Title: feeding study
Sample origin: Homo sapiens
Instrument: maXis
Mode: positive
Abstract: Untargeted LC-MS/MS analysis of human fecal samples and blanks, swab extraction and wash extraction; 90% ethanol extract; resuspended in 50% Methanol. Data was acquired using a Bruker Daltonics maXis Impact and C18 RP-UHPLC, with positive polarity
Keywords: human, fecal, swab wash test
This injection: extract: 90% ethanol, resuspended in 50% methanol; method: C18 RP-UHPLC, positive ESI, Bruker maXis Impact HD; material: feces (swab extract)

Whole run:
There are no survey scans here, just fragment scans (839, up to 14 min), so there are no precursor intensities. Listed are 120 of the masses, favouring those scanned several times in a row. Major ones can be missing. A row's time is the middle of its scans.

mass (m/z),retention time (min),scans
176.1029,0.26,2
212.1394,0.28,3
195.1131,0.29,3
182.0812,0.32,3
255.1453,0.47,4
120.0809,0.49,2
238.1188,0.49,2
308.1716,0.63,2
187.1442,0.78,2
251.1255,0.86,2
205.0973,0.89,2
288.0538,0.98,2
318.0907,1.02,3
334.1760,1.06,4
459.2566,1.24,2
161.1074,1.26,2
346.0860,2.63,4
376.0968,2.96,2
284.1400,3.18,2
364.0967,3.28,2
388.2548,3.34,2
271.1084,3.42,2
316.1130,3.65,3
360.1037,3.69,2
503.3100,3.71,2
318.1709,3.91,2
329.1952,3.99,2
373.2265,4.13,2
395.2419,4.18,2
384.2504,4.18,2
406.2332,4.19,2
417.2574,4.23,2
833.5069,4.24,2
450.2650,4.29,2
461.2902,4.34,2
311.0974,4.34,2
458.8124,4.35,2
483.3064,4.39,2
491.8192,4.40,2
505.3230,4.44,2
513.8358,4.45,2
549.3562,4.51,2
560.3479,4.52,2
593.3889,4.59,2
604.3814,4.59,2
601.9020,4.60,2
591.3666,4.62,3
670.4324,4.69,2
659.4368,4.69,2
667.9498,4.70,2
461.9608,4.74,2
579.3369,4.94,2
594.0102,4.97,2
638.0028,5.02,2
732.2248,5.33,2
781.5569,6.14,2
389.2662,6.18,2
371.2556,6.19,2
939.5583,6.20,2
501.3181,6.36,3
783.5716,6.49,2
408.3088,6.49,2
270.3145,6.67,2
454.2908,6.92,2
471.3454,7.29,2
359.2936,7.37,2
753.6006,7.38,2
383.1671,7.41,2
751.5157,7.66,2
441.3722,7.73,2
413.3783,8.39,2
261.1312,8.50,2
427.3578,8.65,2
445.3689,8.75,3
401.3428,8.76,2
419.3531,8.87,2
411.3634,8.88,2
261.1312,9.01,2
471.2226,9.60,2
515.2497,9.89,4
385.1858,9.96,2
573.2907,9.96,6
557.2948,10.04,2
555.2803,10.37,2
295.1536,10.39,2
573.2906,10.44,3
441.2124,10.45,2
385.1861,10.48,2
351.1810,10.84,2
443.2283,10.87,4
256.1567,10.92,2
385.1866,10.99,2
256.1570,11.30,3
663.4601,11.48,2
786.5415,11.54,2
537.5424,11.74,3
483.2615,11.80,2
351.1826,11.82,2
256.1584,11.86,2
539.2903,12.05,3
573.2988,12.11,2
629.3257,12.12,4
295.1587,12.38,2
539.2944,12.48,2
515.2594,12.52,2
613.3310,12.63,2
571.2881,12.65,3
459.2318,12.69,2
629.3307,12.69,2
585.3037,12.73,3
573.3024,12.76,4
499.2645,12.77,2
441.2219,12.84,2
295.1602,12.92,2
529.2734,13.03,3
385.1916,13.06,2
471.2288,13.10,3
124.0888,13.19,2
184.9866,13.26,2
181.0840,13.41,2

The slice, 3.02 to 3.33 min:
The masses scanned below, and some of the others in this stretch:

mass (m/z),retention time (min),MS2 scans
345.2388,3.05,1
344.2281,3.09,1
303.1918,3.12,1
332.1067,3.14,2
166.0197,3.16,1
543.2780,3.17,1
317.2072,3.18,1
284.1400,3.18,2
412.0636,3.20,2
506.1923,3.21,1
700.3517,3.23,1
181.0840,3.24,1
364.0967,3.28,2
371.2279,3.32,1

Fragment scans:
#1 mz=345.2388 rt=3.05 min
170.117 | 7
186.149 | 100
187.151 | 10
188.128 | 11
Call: Ion C17H33N2O5+, likely [M+H]+ of C17H32N2O5; structure open. Estimated probability 0.88. Class: Carboxylic acids and derivatives.
Fragment ions:
188.128 = C9H18NO3+
186.149 = C10H20NO2+
170.117 = C9H16NO2+

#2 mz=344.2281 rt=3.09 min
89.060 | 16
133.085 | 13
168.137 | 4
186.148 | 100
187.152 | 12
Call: Best ion formula, uncertain: C14H34NO8+. Estimated probability 0.76. Class: Organooxygen compounds.
Fragment ions:
186.148 = C10H20NO2+
168.137 = C10H18NO+
133.085 = C6H13O3+
89.060 = C4H9O2+

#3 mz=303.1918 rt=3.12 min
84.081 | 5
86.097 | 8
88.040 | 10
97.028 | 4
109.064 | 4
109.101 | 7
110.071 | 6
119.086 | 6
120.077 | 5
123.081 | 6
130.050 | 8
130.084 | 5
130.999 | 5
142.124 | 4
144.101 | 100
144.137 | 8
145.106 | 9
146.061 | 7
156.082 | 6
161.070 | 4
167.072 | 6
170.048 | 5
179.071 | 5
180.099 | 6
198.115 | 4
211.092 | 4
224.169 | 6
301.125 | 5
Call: Ion C14H27N2O5+, likely [M+H]+ of C14H26N2O5; structure open. This scan alone may not settle the call. Estimated probability 0.73.
Fragment ions:
161.070 = C9H9N2O+
156.082 = C11H10N+
146.061 = C9H8NO+
144.137 = C8H18NO+
144.101 = C7H14NO2+
142.124 = C8H16NO+
130.999 = C4H3O5+
130.050 = C5H8NO3+
123.081 = C8H11O+
119.086 = C9H11+
109.101 = C8H13+
109.064 = C7H9O+
97.028 = C5H5O2+
88.040 = C3H6NO2+
86.097 = C5H12N+
84.081 = C5H10N+

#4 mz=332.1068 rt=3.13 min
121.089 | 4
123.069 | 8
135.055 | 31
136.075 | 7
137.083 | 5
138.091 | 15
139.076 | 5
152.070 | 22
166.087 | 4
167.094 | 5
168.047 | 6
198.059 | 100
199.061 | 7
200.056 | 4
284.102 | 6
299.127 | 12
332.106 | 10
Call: Ion C16H18N3O3S+, likely [M+H]+ of C16H17N3O3S; structure open. Estimated probability 0.98. Class: Benzimidazoles.
Fragment ions:
332.106 = precursor
284.102 = C15H14N3O3+
198.059 = C9H12NO2S+
168.047 = C8H10NOS+
166.087 = C9H12NO2+
152.070 = C8H10NO2+
139.076 = C8H11O2+
138.091 = C8H12NO+
136.075 = C8H10NO+
135.055 = C7H7N2O+
Ranked candidates for C16H17N3O3S [M+H]+:
COc1c(CO)cnc(CSc2nc3ccc(O)cc3[nH]2)c1C (in silico), p=0.15
COc1c(C)cnc(CSc2nc3ccc(O)cc3[nH]2)c1OC, p=0.08
other, p=0.77

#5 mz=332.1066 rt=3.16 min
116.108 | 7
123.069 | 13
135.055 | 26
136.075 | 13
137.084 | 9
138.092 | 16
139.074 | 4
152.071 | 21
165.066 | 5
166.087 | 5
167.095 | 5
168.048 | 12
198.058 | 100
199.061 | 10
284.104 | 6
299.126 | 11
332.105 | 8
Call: Ion C16H18N3O3S+, likely [M+H]+ of C16H17N3O3S; structure open. Estimated probability 0.97. Class: Benzimidazoles.
Fragment ions:
332.105 = precursor
284.104 = C15H14N3O3+
198.058 = C9H12NO2S+
168.048 = C8H10NOS+
166.087 = C9H12NO2+
165.066 = C8H9N2O2+
152.071 = C8H10NO2+
138.092 = C8H12NO+
136.075 = C8H10NO+
135.055 = C7H7N2O+
Ranked candidates for C16H17N3O3S [M+H]+:
COc1c(CO)cnc(CSc2nc3ccc(O)cc3[nH]2)c1C (in silico), p=0.15
COc1c(C)cnc(CSc2nc3ccc(O)cc3[nH]2)c1OC, p=0.08
other, p=0.77

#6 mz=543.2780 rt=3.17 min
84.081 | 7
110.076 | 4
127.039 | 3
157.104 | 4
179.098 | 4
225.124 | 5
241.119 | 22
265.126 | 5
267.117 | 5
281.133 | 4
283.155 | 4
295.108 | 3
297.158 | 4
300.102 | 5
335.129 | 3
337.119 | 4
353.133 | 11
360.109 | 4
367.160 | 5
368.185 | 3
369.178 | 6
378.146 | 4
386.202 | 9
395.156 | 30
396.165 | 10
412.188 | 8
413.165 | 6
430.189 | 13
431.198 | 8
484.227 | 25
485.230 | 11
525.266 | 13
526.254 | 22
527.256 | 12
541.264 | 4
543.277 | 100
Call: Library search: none. Candidate ion formulas, none certain: C28H39N4O7+ 0.30; C26H40N4NaO7+ 0.26. Neutral losses: NH3 to 526.254, H2O to 525.266. Fragments with one fitting formula: 84.081 C5H10N+. Often a marker: 84.081 (lysine or pipecolate immonium); isomers are possible.

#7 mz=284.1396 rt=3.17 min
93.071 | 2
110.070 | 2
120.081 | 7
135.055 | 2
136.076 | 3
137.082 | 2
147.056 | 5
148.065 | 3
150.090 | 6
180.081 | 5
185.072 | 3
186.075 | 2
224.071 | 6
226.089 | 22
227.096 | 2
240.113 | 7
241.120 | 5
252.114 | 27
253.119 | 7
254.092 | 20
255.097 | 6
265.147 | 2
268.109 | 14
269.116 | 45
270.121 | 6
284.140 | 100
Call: Ion C16H18N3O2+, likely [M+H]+ of C16H17N3O2; structure open. Estimated probability 0.92.
Fragment ions:
284.140 = precursor
268.109 = C15H14N3O2+
254.092 = C14H12N3O2+
252.114 = C15H14N3O+
240.113 = C14H14N3O+
224.071 = C14H10NO2+
185.072 = C11H9N2O+
180.081 = C13H10N+
150.090 = C9H12NO+
147.056 = C8H7N2O+
136.076 = C8H10NO+
135.055 = C7H7N2O+
120.081 = C8H10N+
110.070 = C5H8N3+
93.071 = C7H9+
Ranked candidates for C16H17N3O2 [M+H]+:
COc1c(C)cnc(Cc2nc3ccc(O)cc3[nH]2)c1C (in silico), p=0.20
COc1ccc2nc(Cc3[nH]cc(C)c(=O)c3C)[nH]c2c1, p=0.06
other, p=0.74

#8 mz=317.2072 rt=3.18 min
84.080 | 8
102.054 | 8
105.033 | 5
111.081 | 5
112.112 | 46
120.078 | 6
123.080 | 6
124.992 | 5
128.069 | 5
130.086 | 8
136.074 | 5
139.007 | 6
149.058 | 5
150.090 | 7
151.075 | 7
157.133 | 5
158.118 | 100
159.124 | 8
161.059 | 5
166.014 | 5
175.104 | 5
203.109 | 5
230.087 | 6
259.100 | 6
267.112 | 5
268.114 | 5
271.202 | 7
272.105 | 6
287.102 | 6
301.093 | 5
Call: Best ion formula, uncertain: C15H29N2O5+. Estimated probability 0.56. Class: Carboxylic acids and derivatives.
Fragment ions:
271.202 = C14H27N2O3+
161.059 = C10H9O2+
158.118 = C8H16NO2+
157.133 = C8H17N2O+
151.075 = C9H11O2+
150.090 = C9H12NO+
149.058 = C9H9O2+
136.074 = C8H10NO+
130.086 = C6H12NO2+
128.069 = C6H10NO2+
123.080 = C8H11O+
112.112 = C7H14N+
111.081 = C7H11O+
105.033 = C7H5O+
102.054 = C4H8NO2+
84.080 = C5H10N+

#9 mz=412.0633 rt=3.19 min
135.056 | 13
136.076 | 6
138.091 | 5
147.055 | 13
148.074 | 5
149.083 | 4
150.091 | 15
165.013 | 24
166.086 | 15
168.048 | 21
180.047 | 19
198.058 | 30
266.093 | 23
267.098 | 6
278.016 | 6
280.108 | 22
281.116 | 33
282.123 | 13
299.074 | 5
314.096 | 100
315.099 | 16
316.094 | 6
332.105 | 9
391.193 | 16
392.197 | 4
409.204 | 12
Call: Ion C16H18N3O6S2+, likely [M+H]+ of C16H17N3O6S2; structure open. Estimated probability 0.98.
Fragment ions:
332.105 = C16H18N3O3S+
314.096 = C16H16N3O2S+
281.116 = C13H17N2O5+
280.108 = C13H18N3O2S+
278.016 = C9H12NO5S2+
198.058 = C9H12NO2S+
180.047 = C9H10NOS+
168.048 = C8H10NOS+
166.086 = C9H12NO2+
150.091 = C9H12NO+
148.074 = C9H10NO+
147.055 = C8H7N2O+
138.091 = C8H12NO+
136.076 = C8H10NO+
135.056 = C7H7N2O+
Ranked candidates for C16H17N3O6S2 [M+H]+:
COc1c(C)cnc(CSc2nc3ccc(O)cc3[nH]2)c1COS(=O)(=O)O (in silico), p=0.07
COc1c(COS(=O)(=O)O)cnc(CSc2nc3ccc(O)cc3[nH]2)c1C (in silico), p=0.04
other, p=0.89

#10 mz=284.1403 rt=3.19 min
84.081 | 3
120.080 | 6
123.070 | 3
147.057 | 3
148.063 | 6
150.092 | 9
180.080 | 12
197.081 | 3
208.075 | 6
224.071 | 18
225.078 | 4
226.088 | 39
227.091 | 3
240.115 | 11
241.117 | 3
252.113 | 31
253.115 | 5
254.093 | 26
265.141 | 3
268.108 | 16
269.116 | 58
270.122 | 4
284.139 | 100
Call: Ion C16H18N3O2+, likely [M+H]+ of C16H17N3O2; structure open. Estimated probability 0.91.
Fragment ions:
284.139 = precursor
268.108 = C15H14N3O2+
254.093 = C14H12N3O2+
252.113 = C15H14N3O+
240.115 = C14H14N3O+
226.088 = C14H12NO2+
224.071 = C14H10NO2+
208.075 = C14H10NO+
180.080 = C13H10N+
150.092 = C9H12NO+
120.080 = C8H10N+
84.081 = C5H10N+
Ranked candidates for C16H17N3O2 [M+H]+:
COc1c(C)cnc(Cc2nc3ccc(O)cc3[nH]2)c1C (in silico), p=0.20
COc1ccc2nc(Cc3[nH]cc(C)c(=O)c3C)[nH]c2c1, p=0.06
other, p=0.74

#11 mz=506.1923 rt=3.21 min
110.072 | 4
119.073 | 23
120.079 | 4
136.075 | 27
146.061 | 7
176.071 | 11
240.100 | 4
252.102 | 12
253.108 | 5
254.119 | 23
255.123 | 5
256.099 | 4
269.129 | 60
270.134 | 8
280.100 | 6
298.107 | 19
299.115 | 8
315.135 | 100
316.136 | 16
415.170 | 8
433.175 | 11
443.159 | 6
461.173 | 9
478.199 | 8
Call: Ion C27H28N3O7+, likely [M+H]+ of C27H27N3O7; structure open. Estimated probability 0.98. Class: Carboxylic acids and derivatives.
Fragment ions:
478.199 = C26H28N3O6+
461.173 = C26H25N2O6+
443.159 = C26H23N2O5+
433.175 = C25H25N2O5+
298.107 = C17H16NO4+
256.099 = C15H14NO3+
254.119 = C16H16NO2+
252.102 = C16H14NO2+
176.071 = C10H10NO2+
146.061 = C9H8NO+
136.075 = C8H10NO+
110.072 = C5H8N3+
Ranked candidates for C27H27N3O7 [M+H]+:
NC1Cc2ccc(O)c(c2)Oc2ccc(cc2)CC(C(=O)O)NC(=O)C(Cc2ccc(O)cc2)NC1=O (in silico), p=0.14
NC1Cc2ccc(cc2)Oc2cc(ccc2O)CC(C(=O)O)N=C(O)C(Cc2ccc(O)cc2)N=C1O (in silico), p=0.03
other, p=0.83

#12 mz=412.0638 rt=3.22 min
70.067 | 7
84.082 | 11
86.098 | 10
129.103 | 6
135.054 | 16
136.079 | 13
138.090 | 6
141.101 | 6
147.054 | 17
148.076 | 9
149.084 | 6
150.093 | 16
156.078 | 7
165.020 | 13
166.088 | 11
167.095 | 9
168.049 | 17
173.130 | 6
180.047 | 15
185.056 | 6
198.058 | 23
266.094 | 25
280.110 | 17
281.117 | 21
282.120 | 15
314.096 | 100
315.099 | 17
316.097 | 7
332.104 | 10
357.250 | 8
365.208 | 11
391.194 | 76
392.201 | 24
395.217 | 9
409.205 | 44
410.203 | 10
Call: Ion C16H18N3O6S2+, likely [M+H]+ of C16H17N3O6S2; structure open. Estimated probability 0.94.
Fragment ions:
332.104 = C16H18N3O3S+
314.096 = C16H16N3O2S+
280.110 = C13H18N3O2S+
198.058 = C9H12NO2S+
185.056 = C7H9N2O4+
180.047 = C9H10NOS+
148.076 = C9H10NO+
147.054 = C8H7N2O+
141.101 = C7H13N2O+
138.090 = C8H12NO+
135.054 = C7H7N2O+
129.103 = C6H13N2O+
86.098 = C5H12N+
84.082 = C5H10N+
70.067 = C4H8N+
Ranked candidates for C16H17N3O6S2 [M+H]+:
COc1c(C)cnc(CSc2nc3ccc(O)cc3[nH]2)c1COS(=O)(=O)O (in silico), p=0.07
COc1c(COS(=O)(=O)O)cnc(CSc2nc3ccc(O)cc3[nH]2)c1C (in silico), p=0.04
other, p=0.89

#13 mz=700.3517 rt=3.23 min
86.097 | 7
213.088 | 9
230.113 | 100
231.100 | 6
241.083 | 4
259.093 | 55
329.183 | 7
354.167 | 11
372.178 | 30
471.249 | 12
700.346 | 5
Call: Ion C30H50N7O12+, likely [M+H]+ of C30H49N7O12; structure open. Estimated probability 0.97. Class: Carboxylic acids and derivatives.
Fragment ions:
700.346 = precursor
86.097 = C5H12N+
Ranked candidates for C30H49N7O12 [M+H]+:
CCC(C)C(NC(=O)C(CCC(=O)O)NC(=O)C(N)CCC(=O)O)C(=O)NC(C(=O)N1CCCC1C(=O)NC(CC(N)=O)C(=O)O)C(C)C, p=0.49
other, p=0.51

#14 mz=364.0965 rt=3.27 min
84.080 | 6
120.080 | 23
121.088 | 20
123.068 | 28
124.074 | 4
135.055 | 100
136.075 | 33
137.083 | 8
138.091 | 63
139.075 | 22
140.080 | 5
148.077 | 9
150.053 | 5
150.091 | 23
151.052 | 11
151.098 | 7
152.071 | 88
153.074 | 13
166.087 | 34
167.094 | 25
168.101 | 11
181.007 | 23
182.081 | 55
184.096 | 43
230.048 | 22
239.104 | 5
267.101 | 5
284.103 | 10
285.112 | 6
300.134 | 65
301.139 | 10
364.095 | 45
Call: Ion C16H18N3O5S+, likely [M+H]+ of C16H17N3O5S; structure open. Estimated probability 0.90. Class: Benzimidazoles. This scan alone may not settle the call.
Fragment ions:
364.095 = precursor
300.134 = C16H18N3O3+
239.104 = C11H15N2O4+
230.048 = C9H12NO4S+
184.096 = C9H14NO3+
182.081 = C9H12NO3+
181.007 = C7H5N2O2S+
168.101 = C9H14NO2+
166.087 = C9H12NO2+
152.071 = C8H10NO2+
150.091 = C9H12NO+
150.053 = C8H8NO2+
139.075 = C8H11O2+
138.091 = C8H12NO+
136.075 = C8H10NO+
135.055 = C7H7N2O+
120.080 = C8H10N+
84.080 = C5H10N+
Ranked candidates for C16H17N3O5S [M+H]+:
COc1c(CO)cnc(CS(=O)(=O)c2nc3ccc(O)cc3[nH]2)c1C (in silico), p=0.06
COc1c(C)cnc(CS(=O)(=O)c2nc3ccc(O)cc3[nH]2)c1CO (in silico), p=0.06
other, p=0.88

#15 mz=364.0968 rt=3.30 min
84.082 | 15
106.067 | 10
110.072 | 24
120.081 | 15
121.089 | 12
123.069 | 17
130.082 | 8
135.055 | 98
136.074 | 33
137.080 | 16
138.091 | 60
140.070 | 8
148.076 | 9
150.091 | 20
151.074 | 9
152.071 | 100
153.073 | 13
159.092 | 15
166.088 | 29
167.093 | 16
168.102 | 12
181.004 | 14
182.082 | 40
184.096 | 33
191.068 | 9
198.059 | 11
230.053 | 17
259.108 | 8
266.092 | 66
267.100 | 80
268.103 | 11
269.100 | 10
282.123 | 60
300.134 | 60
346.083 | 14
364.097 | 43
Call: Ion C16H18N3O5S+, likely [M+H]+ of C16H17N3O5S; structure open. Estimated probability 0.93. Class: Benzimidazoles.
Fragment ions:
364.097 = precursor
346.083 = C16H16N3O4S+
300.134 = C16H18N3O3+
282.123 = C16H16N3O2+
259.108 = C14H15N2O3+
230.053 = C11H8N3O3+
198.059 = C9H12NO2S+
184.096 = C9H14NO3+
182.082 = C9H12NO3+
168.102 = C9H14NO2+
159.092 = C10H11N2+
152.071 = C8H10NO2+
150.091 = C9H12NO+
148.076 = C9H10NO+
140.070 = C7H10NO2+
138.091 = C8H12NO+
136.074 = C8H10NO+
135.055 = C7H7N2O+
120.081 = C8H10N+
110.072 = C5H8N3+
84.082 = C5H10N+
Ranked candidates for C16H17N3O5S [M+H]+:
COc1c(CO)cnc(CS(=O)(=O)c2nc3ccc(O)cc3[nH]2)c1C (in silico), p=0.08
COc1c(C)cnc(CS(=O)(=O)c2nc3ccc(O)cc3[nH]2)c1CO (in silico), p=0.07
other, p=0.85

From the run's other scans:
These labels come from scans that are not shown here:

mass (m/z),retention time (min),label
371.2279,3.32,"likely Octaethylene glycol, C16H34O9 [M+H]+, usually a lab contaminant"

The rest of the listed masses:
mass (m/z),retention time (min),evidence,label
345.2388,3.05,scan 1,probably C17H32N2O5 [M+H]+
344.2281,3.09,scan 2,tentatively C14H34NO8+
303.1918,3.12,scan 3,probably C14H26N2O5 [M+H]+
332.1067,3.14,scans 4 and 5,probably C16H17N3O3S [M+H]+
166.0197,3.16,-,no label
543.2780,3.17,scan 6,no label
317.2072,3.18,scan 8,tentatively C15H29N2O5+
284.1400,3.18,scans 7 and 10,probably C16H17N3O2 [M+H]+
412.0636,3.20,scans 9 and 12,probably C16H17N3O6S2 [M+H]+
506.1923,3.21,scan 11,probably C27H27N3O7 [M+H]+
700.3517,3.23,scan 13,probably C30H49N7O12 [M+H]+
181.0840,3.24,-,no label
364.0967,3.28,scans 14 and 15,probably C16H17N3O5S [M+H]+